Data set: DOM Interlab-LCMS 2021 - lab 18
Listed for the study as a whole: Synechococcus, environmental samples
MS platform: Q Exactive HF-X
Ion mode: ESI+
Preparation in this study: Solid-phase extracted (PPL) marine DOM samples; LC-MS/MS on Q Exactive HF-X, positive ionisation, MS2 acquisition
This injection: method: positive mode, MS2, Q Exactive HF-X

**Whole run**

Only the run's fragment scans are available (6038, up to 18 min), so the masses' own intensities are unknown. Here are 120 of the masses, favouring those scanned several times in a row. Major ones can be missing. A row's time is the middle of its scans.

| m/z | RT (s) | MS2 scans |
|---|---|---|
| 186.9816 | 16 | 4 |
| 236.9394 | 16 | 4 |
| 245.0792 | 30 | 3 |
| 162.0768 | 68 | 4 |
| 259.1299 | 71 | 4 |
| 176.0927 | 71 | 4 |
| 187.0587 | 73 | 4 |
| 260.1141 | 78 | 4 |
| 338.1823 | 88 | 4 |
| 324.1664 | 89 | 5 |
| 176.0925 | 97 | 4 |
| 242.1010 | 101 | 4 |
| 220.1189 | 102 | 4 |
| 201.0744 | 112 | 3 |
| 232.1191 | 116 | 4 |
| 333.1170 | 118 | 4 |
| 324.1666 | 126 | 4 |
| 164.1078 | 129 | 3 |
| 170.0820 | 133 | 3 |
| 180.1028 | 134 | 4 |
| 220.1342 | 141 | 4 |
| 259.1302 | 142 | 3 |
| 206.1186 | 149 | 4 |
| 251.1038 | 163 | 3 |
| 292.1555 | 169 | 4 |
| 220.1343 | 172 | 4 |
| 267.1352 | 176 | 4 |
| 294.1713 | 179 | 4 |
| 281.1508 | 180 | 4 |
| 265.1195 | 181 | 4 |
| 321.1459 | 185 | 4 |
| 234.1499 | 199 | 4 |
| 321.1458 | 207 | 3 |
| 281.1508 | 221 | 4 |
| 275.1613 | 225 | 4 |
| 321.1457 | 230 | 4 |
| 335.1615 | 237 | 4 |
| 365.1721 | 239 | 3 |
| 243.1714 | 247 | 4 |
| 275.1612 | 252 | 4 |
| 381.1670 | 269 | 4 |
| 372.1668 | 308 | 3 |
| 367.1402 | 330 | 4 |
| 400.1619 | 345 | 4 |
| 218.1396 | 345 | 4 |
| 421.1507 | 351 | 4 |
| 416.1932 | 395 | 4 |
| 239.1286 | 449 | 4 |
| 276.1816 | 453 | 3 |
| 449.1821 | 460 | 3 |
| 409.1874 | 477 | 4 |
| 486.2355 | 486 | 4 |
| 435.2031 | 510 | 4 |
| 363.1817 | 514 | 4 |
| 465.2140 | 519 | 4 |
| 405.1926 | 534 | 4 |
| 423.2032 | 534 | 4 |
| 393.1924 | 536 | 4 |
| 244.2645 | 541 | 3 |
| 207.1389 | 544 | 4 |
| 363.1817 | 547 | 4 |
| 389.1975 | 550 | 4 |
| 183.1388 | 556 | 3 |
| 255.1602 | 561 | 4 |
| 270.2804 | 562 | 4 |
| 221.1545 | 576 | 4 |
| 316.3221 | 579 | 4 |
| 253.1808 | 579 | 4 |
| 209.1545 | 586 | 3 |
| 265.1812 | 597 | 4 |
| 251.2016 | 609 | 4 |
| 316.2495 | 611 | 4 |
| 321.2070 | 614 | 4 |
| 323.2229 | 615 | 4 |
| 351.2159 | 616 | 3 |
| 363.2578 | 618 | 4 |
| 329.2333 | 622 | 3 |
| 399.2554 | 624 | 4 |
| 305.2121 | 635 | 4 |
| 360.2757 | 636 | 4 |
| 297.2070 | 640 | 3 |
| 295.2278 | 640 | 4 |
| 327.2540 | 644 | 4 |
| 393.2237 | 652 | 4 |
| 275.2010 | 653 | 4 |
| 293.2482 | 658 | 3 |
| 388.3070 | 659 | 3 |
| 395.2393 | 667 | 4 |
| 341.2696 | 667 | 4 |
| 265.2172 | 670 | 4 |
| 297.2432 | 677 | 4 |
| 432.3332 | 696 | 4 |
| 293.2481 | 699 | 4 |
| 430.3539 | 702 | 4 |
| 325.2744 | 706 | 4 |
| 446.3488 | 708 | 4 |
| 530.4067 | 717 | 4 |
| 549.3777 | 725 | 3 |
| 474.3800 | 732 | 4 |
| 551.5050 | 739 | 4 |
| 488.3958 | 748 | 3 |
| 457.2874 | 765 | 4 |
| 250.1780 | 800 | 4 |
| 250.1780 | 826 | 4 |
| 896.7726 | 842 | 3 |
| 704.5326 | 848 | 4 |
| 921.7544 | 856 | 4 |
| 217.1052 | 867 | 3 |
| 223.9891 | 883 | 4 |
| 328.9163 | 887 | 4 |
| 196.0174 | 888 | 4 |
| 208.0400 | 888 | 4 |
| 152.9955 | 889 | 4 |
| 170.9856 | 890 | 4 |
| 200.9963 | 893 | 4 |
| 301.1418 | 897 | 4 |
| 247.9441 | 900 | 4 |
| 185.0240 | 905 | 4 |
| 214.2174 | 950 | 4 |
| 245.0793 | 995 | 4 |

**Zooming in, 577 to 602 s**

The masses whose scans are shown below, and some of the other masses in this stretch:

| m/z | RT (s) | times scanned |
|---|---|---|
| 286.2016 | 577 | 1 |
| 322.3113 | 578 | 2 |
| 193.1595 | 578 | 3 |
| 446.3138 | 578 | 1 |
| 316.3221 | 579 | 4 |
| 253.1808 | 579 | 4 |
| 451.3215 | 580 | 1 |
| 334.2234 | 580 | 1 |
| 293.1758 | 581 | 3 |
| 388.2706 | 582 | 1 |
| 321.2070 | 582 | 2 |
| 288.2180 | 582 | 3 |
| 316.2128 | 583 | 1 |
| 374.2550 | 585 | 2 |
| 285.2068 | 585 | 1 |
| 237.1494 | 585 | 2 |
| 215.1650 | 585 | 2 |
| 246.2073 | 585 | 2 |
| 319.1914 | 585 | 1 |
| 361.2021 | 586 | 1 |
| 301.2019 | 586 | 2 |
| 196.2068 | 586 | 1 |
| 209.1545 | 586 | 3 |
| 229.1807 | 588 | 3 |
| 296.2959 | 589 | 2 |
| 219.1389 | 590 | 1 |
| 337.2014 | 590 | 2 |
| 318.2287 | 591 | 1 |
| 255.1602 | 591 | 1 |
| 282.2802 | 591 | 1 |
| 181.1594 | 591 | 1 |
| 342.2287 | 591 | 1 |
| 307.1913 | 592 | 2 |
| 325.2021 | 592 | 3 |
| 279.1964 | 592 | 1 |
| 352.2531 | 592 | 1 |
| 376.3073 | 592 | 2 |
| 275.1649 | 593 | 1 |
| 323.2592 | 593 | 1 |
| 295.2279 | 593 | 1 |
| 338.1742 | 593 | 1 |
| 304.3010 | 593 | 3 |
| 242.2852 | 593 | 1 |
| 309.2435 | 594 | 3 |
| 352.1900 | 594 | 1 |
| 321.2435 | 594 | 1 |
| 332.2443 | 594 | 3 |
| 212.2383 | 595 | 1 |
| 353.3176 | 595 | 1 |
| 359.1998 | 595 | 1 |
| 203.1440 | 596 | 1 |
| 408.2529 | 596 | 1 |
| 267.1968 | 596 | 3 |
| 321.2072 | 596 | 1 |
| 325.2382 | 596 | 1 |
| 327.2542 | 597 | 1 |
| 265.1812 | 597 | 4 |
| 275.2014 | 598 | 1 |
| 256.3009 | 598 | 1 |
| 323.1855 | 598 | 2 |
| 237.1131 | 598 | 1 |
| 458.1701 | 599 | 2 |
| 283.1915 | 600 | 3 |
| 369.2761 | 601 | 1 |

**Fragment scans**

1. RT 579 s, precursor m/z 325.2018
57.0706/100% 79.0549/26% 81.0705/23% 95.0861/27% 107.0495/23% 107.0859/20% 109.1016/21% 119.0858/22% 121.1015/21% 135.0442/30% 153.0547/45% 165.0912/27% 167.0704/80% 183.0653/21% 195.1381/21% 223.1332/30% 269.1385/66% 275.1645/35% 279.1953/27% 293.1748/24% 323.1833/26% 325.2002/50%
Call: Composition C18H29O5+; not identified further.
Peaks: 57.0706 C4H9+; 79.0549 C6H7+; 81.0705 C6H9+; 95.0861 C7H11+; 107.0495 C7H7O+; 107.0859 C8H11+; 109.1016 C8H13+; 119.0858 C9H11+; 121.1015 C9H13+; 135.0442 C8H7O2+; 153.0547 C8H9O3+; 165.0912 C10H13O2+; 167.0704 C9H11O3+; 183.0653 C9H11O4+; 195.1381 C12H19O2+; 223.1332 C13H19O3+; 269.1385 C14H21O5+ (C4H8 lost); 275.1645 C17H23O3+; 279.1953 C17H27O3+ (CH2O2 lost); 293.1748 C17H25O4+ (CH4O lost); 325.2002 C18H29O5+ (precursor)

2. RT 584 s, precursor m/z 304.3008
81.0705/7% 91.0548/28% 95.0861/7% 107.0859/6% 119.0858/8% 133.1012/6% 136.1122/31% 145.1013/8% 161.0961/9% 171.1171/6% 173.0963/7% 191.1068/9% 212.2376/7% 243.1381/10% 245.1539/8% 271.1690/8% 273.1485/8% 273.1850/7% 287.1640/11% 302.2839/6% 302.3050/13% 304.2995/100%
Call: Composition C21H38N+; not identified further.

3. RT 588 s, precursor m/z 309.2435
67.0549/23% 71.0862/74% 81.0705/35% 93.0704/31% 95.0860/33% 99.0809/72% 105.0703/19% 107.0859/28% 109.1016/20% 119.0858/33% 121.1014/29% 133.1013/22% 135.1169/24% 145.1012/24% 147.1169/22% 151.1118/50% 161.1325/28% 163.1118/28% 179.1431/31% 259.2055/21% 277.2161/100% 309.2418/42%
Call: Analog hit: FA 18:3;O | [M+H]+ | delta +14.0157 | +CH2. Likely C19H32O3, observed as [M+H]+. Treat the relationship as a lead only.
Peaks: 67.0549 C5H7+; 71.0862 C5H11+; 81.0705 C6H9+; 93.0704 C7H9+; 95.0860 C7H11+; 99.0809 C6H11O+; 105.0703 C8H9+; 107.0859 C8H11+; 109.1016 C8H13+; 119.0858 C9H11+; 121.1014 C9H13+; 133.1013 C10H13+; 135.1169 C10H15+; 145.1012 C11H13+; 147.1169 C11H15+; 151.1118 C10H15O+; 161.1325 C12H17+; 163.1118 C11H15O+; 179.1431 C12H19O+; 277.2161 C18H29O2+ (CH4O lost); 309.2418 C19H33O3+ (precursor)

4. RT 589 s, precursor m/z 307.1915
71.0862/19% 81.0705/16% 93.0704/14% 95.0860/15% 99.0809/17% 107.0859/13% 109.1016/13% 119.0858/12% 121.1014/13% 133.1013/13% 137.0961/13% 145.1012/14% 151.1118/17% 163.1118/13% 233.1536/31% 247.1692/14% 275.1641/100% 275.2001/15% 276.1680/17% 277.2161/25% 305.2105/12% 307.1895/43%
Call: Composition C18H27O4+; not identified further.
Peaks: 71.0862 C5H11+; 81.0705 C6H9+; 93.0704 C7H9+; 95.0860 C7H11+; 99.0809 C6H11O+; 107.0859 C8H11+; 109.1016 C8H13+; 119.0858 C9H11+; 121.1014 C9H13+; 133.1013 C10H13+; 137.0961 C9H13O+; 145.1012 C11H13+; 151.1118 C10H15O+; 163.1118 C11H15O+; 233.1536 C15H21O2+ (C3H6O2 lost); 247.1692 C16H23O2+ (C2H4O2 lost); 275.1641 C17H23O3+ (CH4O lost); 307.1895 C18H27O4+ (precursor)

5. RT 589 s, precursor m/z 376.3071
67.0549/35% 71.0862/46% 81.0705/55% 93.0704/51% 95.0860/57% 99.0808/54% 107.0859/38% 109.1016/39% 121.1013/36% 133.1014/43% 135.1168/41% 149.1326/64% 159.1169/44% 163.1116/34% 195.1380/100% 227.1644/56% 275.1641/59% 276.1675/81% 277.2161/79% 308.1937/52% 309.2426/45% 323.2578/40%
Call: C20H42NO5+; most likely C20H38O5 as [M+NH4]+. No structure assigned.
Peaks: 67.0549 C5H7+; 71.0862 C5H11+; 81.0705 C6H9+; 93.0704 C7H9+; 95.0860 C7H11+; 99.0808 C6H11O+; 107.0859 C8H11+; 109.1016 C8H13+; 121.1013 C9H13+; 133.1014 C10H13+; 135.1168 C10H15+; 149.1326 C11H17+; 159.1169 C12H15+; 163.1116 C11H15O+; 195.1380 C12H19O2+; 277.2161 C18H29O2+; 309.2426 C19H33O3+; 323.2578 C20H35O3+ (2 H2O + NH3 lost)

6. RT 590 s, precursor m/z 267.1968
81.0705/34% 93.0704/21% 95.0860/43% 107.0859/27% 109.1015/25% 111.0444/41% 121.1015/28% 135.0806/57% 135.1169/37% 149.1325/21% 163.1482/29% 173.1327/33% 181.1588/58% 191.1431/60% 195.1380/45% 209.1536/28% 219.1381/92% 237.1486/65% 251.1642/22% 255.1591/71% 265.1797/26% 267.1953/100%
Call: Composition C16H27O3+; not identified further.
Peaks: 81.0705 C6H9+; 93.0704 C7H9+; 95.0860 C7H11+; 107.0859 C8H11+; 109.1015 C8H13+; 111.0444 C6H7O2+; 121.1015 C9H13+; 135.0806 C9H11O+; 135.1169 C10H15+; 149.1325 C11H17+; 163.1482 C12H19+; 173.1327 C13H17+; 181.1588 C12H21O+ (C4H6O2 lost); 191.1431 C13H19O+ (C3H8O2 lost); 195.1380 C12H19O2+ (C4H8O lost); 209.1536 C13H21O2+ (C3H6O lost); 219.1381 C14H19O2+; 237.1486 C14H21O3+ (C2H6 lost); 251.1642 C15H23O3+ (CH4 lost); 267.1953 C16H27O3+ (precursor)

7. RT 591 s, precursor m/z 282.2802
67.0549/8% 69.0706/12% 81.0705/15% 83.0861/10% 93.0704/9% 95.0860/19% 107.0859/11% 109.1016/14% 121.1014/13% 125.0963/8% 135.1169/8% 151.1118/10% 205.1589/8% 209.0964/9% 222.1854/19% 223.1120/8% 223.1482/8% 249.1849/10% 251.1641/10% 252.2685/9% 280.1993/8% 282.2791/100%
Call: Tentative composition C18H36NO+.
Peaks: 67.0549 C5H7+; 69.0706 C5H9+; 81.0705 C6H9+; 83.0861 C6H11+; 93.0704 C7H9+; 95.0860 C7H11+; 107.0859 C8H11+; 109.1016 C8H13+; 121.1014 C9H13+; 125.0963 C8H13O+; 135.1169 C10H15+; 151.1118 C10H15O+; 252.2685 C17H34N+ (CH2O lost); 282.2791 C18H36NO+ (precursor)

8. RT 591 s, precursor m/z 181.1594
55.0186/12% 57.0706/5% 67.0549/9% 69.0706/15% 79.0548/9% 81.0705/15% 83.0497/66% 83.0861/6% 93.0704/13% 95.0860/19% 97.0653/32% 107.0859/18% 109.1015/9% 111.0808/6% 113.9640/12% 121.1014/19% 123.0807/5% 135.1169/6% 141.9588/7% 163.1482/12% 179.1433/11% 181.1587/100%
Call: Composition C12H21O+; not identified further.
Peaks: 55.0186 C3H3O+; 57.0706 C4H9+; 67.0549 C5H7+; 69.0706 C5H9+; 79.0548 C6H7+; 81.0705 C6H9+; 83.0497 C5H7O+ (C7H14 lost); 83.0861 C6H11+ (C6H10O lost); 93.0704 C7H9+ (C5H12O lost); 95.0860 C7H11+ (C5H10O lost); 97.0653 C6H9O+ (C6H12 lost); 107.0859 C8H11+ (C4H10O lost); 109.1015 C8H13+ (C4H8O lost); 111.0808 C7H11O+ (C5H10 lost); 121.1014 C9H13+ (C3H8O lost); 123.0807 C8H11O+ (C4H10 lost); 135.1169 C10H15+ (C2H6O lost); 163.1482 C12H19+ (H2O lost); 181.1587 C12H21O+ (precursor)

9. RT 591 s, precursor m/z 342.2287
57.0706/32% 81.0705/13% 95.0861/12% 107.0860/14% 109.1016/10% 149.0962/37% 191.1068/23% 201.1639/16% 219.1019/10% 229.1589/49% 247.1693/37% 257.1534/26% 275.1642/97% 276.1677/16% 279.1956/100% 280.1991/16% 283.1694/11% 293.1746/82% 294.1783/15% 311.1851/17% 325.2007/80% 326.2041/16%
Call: C18H32NO5+; most likely C18H28O5 as [M+NH4]+. No structure assigned.
Peaks: 57.0706 C4H9+; 81.0705 C6H9+; 95.0861 C7H11+; 107.0860 C8H11+; 109.1016 C8H13+; 149.0962 C10H13O+; 201.1639 C15H21+; 229.1589 C16H21O+; 247.1693 C16H23O2+; 257.1534 C17H21O2+; 275.1642 C17H23O3+; 279.1956 C17H27O3+ (CH5NO2 lost); 293.1746 C17H25O4+; 311.1851 C17H27O5+ (CH5N lost); 325.2007 C18H29O5+ (NH3 lost)

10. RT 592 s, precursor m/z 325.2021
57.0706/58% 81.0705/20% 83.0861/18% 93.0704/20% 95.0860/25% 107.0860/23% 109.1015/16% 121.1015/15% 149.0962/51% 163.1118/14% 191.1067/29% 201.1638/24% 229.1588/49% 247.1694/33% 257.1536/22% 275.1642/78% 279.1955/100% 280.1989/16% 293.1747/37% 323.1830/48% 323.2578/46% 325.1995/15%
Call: Comes out with scan 9, and the two masses fit one molecule, C18H28O5, as [M+NH4]+ there and [M+H]+ here. The ion is then C18H29O5+.
Peaks: 57.0706 C4H9+; 81.0705 C6H9+; 83.0861 C6H11+; 93.0704 C7H9+; 95.0860 C7H11+; 107.0860 C8H11+; 109.1015 C8H13+; 121.1015 C9H13+; 149.0962 C10H13O+; 163.1118 C11H15O+; 191.1067 C12H15O2+; 201.1638 C15H21+; 229.1588 C16H21O+; 247.1694 C16H23O2+ (C2H6O3 lost); 257.1536 C17H21O2+; 275.1642 C17H23O3+; 279.1955 C17H27O3+ (CH2O2 lost); 293.1747 C17H25O4+ (CH4O lost); 325.1995 C18H29O5+ (precursor)

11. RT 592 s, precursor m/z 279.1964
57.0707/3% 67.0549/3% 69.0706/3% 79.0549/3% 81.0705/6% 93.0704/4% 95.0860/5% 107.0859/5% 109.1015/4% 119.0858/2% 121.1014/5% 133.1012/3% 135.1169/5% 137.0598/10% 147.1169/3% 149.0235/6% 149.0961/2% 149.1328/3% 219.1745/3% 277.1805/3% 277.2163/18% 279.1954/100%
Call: Composition C17H27O3+; not identified further.
Peaks: 57.0707 C4H9+; 67.0549 C5H7+; 69.0706 C5H9+; 79.0549 C6H7+; 81.0705 C6H9+; 93.0704 C7H9+; 95.0860 C7H11+; 107.0859 C8H11+; 109.1015 C8H13+; 119.0858 C9H11+; 121.1014 C9H13+; 133.1012 C10H13+; 135.1169 C10H15+; 137.0598 C8H9O2+; 147.1169 C11H15+; 149.0961 C10H13O+; 149.1328 C11H17+; 219.1745 C15H23O+ (C2H4O2 lost); 279.1954 C17H27O3+ (precursor)

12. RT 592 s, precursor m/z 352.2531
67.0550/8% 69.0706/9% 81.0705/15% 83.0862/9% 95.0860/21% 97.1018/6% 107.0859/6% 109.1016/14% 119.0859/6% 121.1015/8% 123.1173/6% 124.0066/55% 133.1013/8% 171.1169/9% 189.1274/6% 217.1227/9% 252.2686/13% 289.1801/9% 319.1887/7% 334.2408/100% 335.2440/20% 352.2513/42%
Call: C17H38NO4S+; most likely C17H37NO4S as [M+H]+. No structure assigned. Class: Organic sulfonic acids and derivatives.
Peaks: 67.0550 C5H7+; 69.0706 C5H9+; 81.0705 C6H9+; 83.0862 C6H11+; 95.0860 C7H11+; 97.1018 C7H13+; 107.0859 C8H11+; 109.1016 C8H13+; 119.0859 C9H11+; 121.1015 C9H13+; 123.1173 C9H15+; 124.0066 C2H6NO3S+; 133.1013 C10H13+; 171.1169 C13H15+; 189.1274 C13H17O+; 252.2686 C17H34N+; 334.2408 C17H36NO3S+ (H2O lost); 352.2513 C17H38NO4S+ (precursor)

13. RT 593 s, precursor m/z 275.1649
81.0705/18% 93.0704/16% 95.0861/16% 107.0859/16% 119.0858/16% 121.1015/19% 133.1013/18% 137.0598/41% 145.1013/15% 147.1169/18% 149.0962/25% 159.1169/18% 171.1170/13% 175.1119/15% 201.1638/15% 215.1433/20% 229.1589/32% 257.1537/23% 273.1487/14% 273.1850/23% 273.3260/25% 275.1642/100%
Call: Composition C17H23O3+; not identified further.
Peaks: 81.0705 C6H9+; 93.0704 C7H9+; 95.0861 C7H11+; 107.0859 C8H11+; 119.0858 C9H11+; 121.1015 C9H13+; 133.1013 C10H13+; 137.0598 C8H9O2+; 145.1013 C11H13+; 147.1169 C11H15+; 149.0962 C10H13O+; 159.1169 C12H15+; 171.1170 C13H15+; 175.1119 C12H15O+; 201.1638 C15H21+ (C2H2O3 lost); 215.1433 C15H19O+ (C2H4O2 lost); 229.1589 C16H21O+ (CH2O2 lost); 257.1537 C17H21O2+ (H2O lost); 275.1642 C17H23O3+ (precursor)

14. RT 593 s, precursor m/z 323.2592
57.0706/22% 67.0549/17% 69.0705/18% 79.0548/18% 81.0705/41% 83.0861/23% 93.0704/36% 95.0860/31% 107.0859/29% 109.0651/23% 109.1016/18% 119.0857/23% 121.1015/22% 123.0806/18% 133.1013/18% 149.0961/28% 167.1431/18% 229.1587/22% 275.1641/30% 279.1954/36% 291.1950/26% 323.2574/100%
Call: Comes out with scan 5, and together they fit one molecule, C20H38O5, as [M+NH4]+ there and [M+H-2H2O]+ here. That would make the ion C20H35O3+.
Peaks: 57.0706 C4H9+; 67.0549 C5H7+; 69.0705 C5H9+; 79.0548 C6H7+; 81.0705 C6H9+; 83.0861 C6H11+; 93.0704 C7H9+; 95.0860 C7H11+; 107.0859 C8H11+; 109.0651 C7H9O+; 109.1016 C8H13+; 119.0857 C9H11+; 121.1015 C9H13+; 123.0806 C8H11O+; 133.1013 C10H13+; 149.0961 C10H13O+; 167.1431 C11H19O+; 279.1954 C17H27O3+ (C3H8 lost); 323.2574 C20H35O3+ (precursor)

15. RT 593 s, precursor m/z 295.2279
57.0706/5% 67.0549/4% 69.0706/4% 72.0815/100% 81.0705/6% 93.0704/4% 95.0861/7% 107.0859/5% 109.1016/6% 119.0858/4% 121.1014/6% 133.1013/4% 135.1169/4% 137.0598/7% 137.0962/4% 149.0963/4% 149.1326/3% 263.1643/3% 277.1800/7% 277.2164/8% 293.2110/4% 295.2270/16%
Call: C18H31O3+; most likely C18H30O3 as [M+H]+. No structure assigned. Some main peaks are unassigned, so the spectrum may be mixed.

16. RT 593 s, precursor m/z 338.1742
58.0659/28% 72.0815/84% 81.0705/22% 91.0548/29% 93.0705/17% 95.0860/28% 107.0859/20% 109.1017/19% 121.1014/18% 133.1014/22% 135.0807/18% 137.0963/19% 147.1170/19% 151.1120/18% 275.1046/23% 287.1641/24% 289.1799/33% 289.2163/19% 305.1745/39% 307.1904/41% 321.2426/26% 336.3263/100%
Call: Fragments with one fitting formula: 147.1170 C11H15+, 133.1014 C10H13+, 121.1014 C9H13+, 109.1017 C8H13+, 107.0859 C8H11+, 95.0860 C7H11+, 93.0705 C7H9+, 91.0548 C7H7+, 81.0705 C6H9+, 72.0815 C4H10N+, 58.0659 C3H8N+. Commonly read as 91.0548 (benzyl or tropylium), though other structures fit. Formula: undetermined. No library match.

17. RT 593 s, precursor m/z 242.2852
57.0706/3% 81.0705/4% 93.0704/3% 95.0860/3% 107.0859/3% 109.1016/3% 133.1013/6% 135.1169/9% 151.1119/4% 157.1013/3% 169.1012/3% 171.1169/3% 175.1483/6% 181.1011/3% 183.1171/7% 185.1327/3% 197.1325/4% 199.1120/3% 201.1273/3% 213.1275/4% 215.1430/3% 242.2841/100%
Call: Tentative composition C16H36N+.

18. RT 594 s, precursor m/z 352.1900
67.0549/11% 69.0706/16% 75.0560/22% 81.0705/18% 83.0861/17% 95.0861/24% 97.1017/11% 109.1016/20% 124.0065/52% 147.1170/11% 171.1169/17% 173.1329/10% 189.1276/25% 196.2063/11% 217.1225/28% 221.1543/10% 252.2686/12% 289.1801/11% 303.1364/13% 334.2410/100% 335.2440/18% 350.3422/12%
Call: Tentative composition C20H27NNaO3+.

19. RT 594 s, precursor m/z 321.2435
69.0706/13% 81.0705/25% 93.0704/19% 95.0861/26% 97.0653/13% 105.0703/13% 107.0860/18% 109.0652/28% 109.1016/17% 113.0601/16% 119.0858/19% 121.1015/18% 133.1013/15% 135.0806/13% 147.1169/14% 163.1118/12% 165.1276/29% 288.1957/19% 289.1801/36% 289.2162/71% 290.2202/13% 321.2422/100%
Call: Composition C20H33O3+; not identified further.
Peaks: 69.0706 C5H9+; 81.0705 C6H9+; 93.0704 C7H9+; 95.0861 C7H11+; 97.0653 C6H9O+; 105.0703 C8H9+; 107.0860 C8H11+; 109.0652 C7H9O+; 109.1016 C8H13+; 113.0601 C6H9O2+; 119.0858 C9H11+; 121.1015 C9H13+; 133.1013 C10H13+; 135.0806 C9H11O+; 147.1169 C11H15+; 163.1118 C11H15O+; 165.1276 C11H17O+; 289.2162 C19H29O2+ (CH4O lost); 321.2422 C20H33O3+ (precursor)

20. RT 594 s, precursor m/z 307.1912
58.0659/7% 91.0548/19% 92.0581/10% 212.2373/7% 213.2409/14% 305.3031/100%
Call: Composition C18H27O4+; not identified further. This scan alone may not settle the call. Some main peaks are unassigned, so the spectrum may be mixed.

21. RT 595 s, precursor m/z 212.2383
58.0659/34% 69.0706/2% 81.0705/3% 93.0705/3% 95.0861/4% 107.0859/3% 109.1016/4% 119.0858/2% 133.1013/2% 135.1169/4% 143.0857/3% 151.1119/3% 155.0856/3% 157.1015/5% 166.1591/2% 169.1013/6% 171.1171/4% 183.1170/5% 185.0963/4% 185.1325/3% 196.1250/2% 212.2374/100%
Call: Tentative composition C14H30N+.
Peaks: 58.0659 C3H8N+; 69.0706 C5H9+; 81.0705 C6H9+; 95.0861 C7H11+; 109.1016 C8H13+; 212.2374 C14H30N+ (precursor)

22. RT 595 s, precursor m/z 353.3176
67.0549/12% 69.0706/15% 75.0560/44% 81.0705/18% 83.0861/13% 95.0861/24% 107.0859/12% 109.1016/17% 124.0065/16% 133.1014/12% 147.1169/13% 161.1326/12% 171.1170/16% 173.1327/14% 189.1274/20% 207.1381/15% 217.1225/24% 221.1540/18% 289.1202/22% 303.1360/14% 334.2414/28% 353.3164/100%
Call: Tentative composition C21H41N2O2+.
Peaks: 67.0549 C5H7+; 69.0706 C5H9+; 75.0560 C2H7N2O+; 81.0705 C6H9+; 83.0861 C6H11+; 95.0861 C7H11+; 107.0859 C8H11+; 109.1016 C8H13+; 133.1014 C10H13+; 147.1169 C11H15+; 161.1326 C12H17+; 171.1170 C13H15+; 173.1327 C13H17+; 189.1274 C13H17O+; 353.3164 C21H41N2O2+ (precursor)

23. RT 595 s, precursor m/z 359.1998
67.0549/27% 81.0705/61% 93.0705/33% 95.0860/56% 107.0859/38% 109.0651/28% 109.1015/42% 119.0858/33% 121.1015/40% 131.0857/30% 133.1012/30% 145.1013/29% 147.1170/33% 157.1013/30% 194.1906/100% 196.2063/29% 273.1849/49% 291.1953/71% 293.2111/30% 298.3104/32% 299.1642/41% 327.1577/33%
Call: Tentative composition C20H32KO3+. Another ion of the same compound would help confirm this.
Peaks: 67.0549 C5H7+; 81.0705 C6H9+; 93.0705 C7H9+; 95.0860 C7H11+; 107.0859 C8H11+; 109.0651 C7H9O+; 109.1015 C8H13+; 119.0858 C9H11+; 121.1015 C9H13+; 131.0857 C10H11+; 133.1012 C10H13+; 145.1013 C11H13+; 147.1170 C11H15+; 157.1013 C12H13+; 273.1849 C18H25O2+; 291.1953 C18H27O3+ (C2H5K lost); 293.2111 C18H29O3+ (C2H3K lost)

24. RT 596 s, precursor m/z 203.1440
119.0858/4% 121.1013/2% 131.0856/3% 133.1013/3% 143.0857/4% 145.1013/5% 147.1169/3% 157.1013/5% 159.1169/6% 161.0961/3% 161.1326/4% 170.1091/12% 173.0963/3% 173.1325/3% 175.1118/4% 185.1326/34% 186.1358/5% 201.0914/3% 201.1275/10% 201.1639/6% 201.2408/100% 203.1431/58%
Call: Composition C14H19O+; not identified further.

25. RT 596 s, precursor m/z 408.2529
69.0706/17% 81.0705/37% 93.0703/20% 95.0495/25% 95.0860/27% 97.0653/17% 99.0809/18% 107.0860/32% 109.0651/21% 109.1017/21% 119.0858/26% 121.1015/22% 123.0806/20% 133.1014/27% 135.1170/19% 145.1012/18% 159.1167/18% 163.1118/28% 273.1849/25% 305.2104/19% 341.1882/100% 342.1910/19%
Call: Tentative composition C20H39ClNO5+.
Peaks: 69.0706 C5H9+; 81.0705 C6H9+; 93.0703 C7H9+; 95.0495 C6H7O+; 95.0860 C7H11+; 97.0653 C6H9O+; 99.0809 C6H11O+; 107.0860 C8H11+; 109.0651 C7H9O+; 109.1017 C8H13+; 119.0858 C9H11+; 121.1015 C9H13+; 123.0806 C8H11O+; 133.1014 C10H13+; 135.1170 C10H15+; 145.1012 C11H13+; 159.1167 C12H15+; 163.1118 C11H15O+; 341.1882 C19H30ClO3+

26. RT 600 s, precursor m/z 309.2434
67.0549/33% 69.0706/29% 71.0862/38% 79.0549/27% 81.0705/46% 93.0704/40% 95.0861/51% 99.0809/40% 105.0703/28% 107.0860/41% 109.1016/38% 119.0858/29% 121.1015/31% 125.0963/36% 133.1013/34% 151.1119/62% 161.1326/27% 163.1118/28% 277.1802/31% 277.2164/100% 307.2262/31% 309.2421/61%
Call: Composition C19H33O3+; not identified further. Class: Fatty Acyls.
Peaks: 67.0549 C5H7+; 69.0706 C5H9+; 71.0862 C5H11+; 79.0549 C6H7+; 81.0705 C6H9+; 93.0704 C7H9+; 95.0861 C7H11+; 99.0809 C6H11O+; 105.0703 C8H9+; 107.0860 C8H11+; 109.1016 C8H13+; 119.0858 C9H11+; 121.1015 C9H13+; 125.0963 C8H13O+; 133.1013 C10H13+; 151.1119 C10H15O+; 161.1326 C12H17+; 163.1118 C11H15O+; 277.2164 C18H29O2+ (CH4O lost); 309.2421 C19H33O3+ (precursor)

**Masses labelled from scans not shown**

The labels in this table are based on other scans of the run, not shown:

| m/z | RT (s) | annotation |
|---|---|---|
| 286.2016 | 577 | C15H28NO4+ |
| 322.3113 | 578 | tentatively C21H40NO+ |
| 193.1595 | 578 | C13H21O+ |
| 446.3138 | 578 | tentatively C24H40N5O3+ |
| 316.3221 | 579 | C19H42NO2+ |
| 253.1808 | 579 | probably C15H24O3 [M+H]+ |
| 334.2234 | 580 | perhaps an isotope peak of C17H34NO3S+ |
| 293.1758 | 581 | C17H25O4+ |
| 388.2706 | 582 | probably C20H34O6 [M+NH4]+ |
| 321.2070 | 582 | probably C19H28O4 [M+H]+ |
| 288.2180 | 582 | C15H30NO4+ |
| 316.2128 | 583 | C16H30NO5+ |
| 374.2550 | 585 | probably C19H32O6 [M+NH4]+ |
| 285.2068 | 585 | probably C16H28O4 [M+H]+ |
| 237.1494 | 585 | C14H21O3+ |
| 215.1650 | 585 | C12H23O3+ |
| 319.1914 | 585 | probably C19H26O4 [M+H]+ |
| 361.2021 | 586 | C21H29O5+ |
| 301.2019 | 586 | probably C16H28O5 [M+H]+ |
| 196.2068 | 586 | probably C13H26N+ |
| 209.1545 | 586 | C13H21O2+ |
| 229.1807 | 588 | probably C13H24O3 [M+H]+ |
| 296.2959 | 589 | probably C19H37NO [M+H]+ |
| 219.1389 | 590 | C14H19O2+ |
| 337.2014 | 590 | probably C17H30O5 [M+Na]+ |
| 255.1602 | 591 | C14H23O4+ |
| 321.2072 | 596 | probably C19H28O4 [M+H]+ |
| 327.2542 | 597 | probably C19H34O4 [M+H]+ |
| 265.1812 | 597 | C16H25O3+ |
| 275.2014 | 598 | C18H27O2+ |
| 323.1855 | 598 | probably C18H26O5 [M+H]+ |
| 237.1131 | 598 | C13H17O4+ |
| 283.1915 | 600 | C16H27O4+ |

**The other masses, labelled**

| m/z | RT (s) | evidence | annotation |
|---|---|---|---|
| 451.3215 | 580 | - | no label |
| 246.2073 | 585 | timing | probably [M+NH4]+ of the molecule that gives 229.1807 (C13H24O3) |
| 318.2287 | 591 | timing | probably [M+NH4]+ of the molecule that gives 301.2019 (C16H28O5) |
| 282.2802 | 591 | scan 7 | tentatively C18H36NO+ |
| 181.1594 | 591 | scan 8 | C12H21O+ |
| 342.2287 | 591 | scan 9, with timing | probably [M+NH4]+ of the molecule that gives 325.2021 (C18H28O5) |
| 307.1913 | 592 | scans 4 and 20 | C18H27O4+ |
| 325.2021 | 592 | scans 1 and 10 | probably C18H28O5 [M+H]+ |
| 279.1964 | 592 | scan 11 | C17H27O3+ |
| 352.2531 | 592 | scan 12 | probably C17H37NO4S [M+H]+ |
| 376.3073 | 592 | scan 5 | probably C20H38O5 [M+NH4]+ |
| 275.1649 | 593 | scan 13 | C17H23O3+ |
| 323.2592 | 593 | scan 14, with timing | probably [M+H-2H2O]+ of the molecule that gives 376.3073 (C20H38O5) |
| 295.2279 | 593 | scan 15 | probably C18H30O3 [M+H]+ (the spectrum may be mixed) |
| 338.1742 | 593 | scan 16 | no label |
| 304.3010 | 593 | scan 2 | probably C21H38N+ |
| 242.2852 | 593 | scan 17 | tentatively C16H36N+ |
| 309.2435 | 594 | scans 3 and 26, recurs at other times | probably C19H32O3 [M+H]+ (perhaps background, or a peak's tail) |
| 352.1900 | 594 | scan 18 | tentatively C20H27NNaO3+ |
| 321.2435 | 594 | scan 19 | C20H33O3+ |
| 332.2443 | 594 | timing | probably [M+NH4]+ of the molecule that gives 337.2014 (C17H30O5) |
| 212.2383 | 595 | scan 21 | tentatively C14H30N+ |
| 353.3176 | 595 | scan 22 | tentatively C21H41N2O2+ |
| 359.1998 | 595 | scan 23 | tentatively C20H32KO3+ |
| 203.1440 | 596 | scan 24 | probably C14H19O+ |
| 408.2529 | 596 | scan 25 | tentatively C20H39ClNO5+ |
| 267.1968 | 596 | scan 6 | C16H27O3+ |
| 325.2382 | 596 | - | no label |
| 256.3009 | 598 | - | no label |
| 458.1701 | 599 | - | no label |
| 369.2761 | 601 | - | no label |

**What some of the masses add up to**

- At 586 s, 2 masses probably come from one molecule, C16H28O5: 301.2019 [M+H]+ and 318.2287 [M+NH4]+.
- At 588 s, 2 masses probably come from one molecule, C13H24O3: 229.1807 [M+H]+ and 246.2073 [M+NH4]+.
- At 590 s, 2 masses probably come from one molecule, C17H30O5: 337.2014 [M+Na]+ and 332.2443 [M+NH4]+.
- At 592 s, 2 masses probably come from one molecule, C18H28O5: 325.2021 [M+H]+ and 342.2287 [M+NH4]+.
- At 592 s, 2 masses probably come from one molecule, C20H38O5: 376.3073 [M+NH4]+ and 323.2592 [M+H-2H2O]+.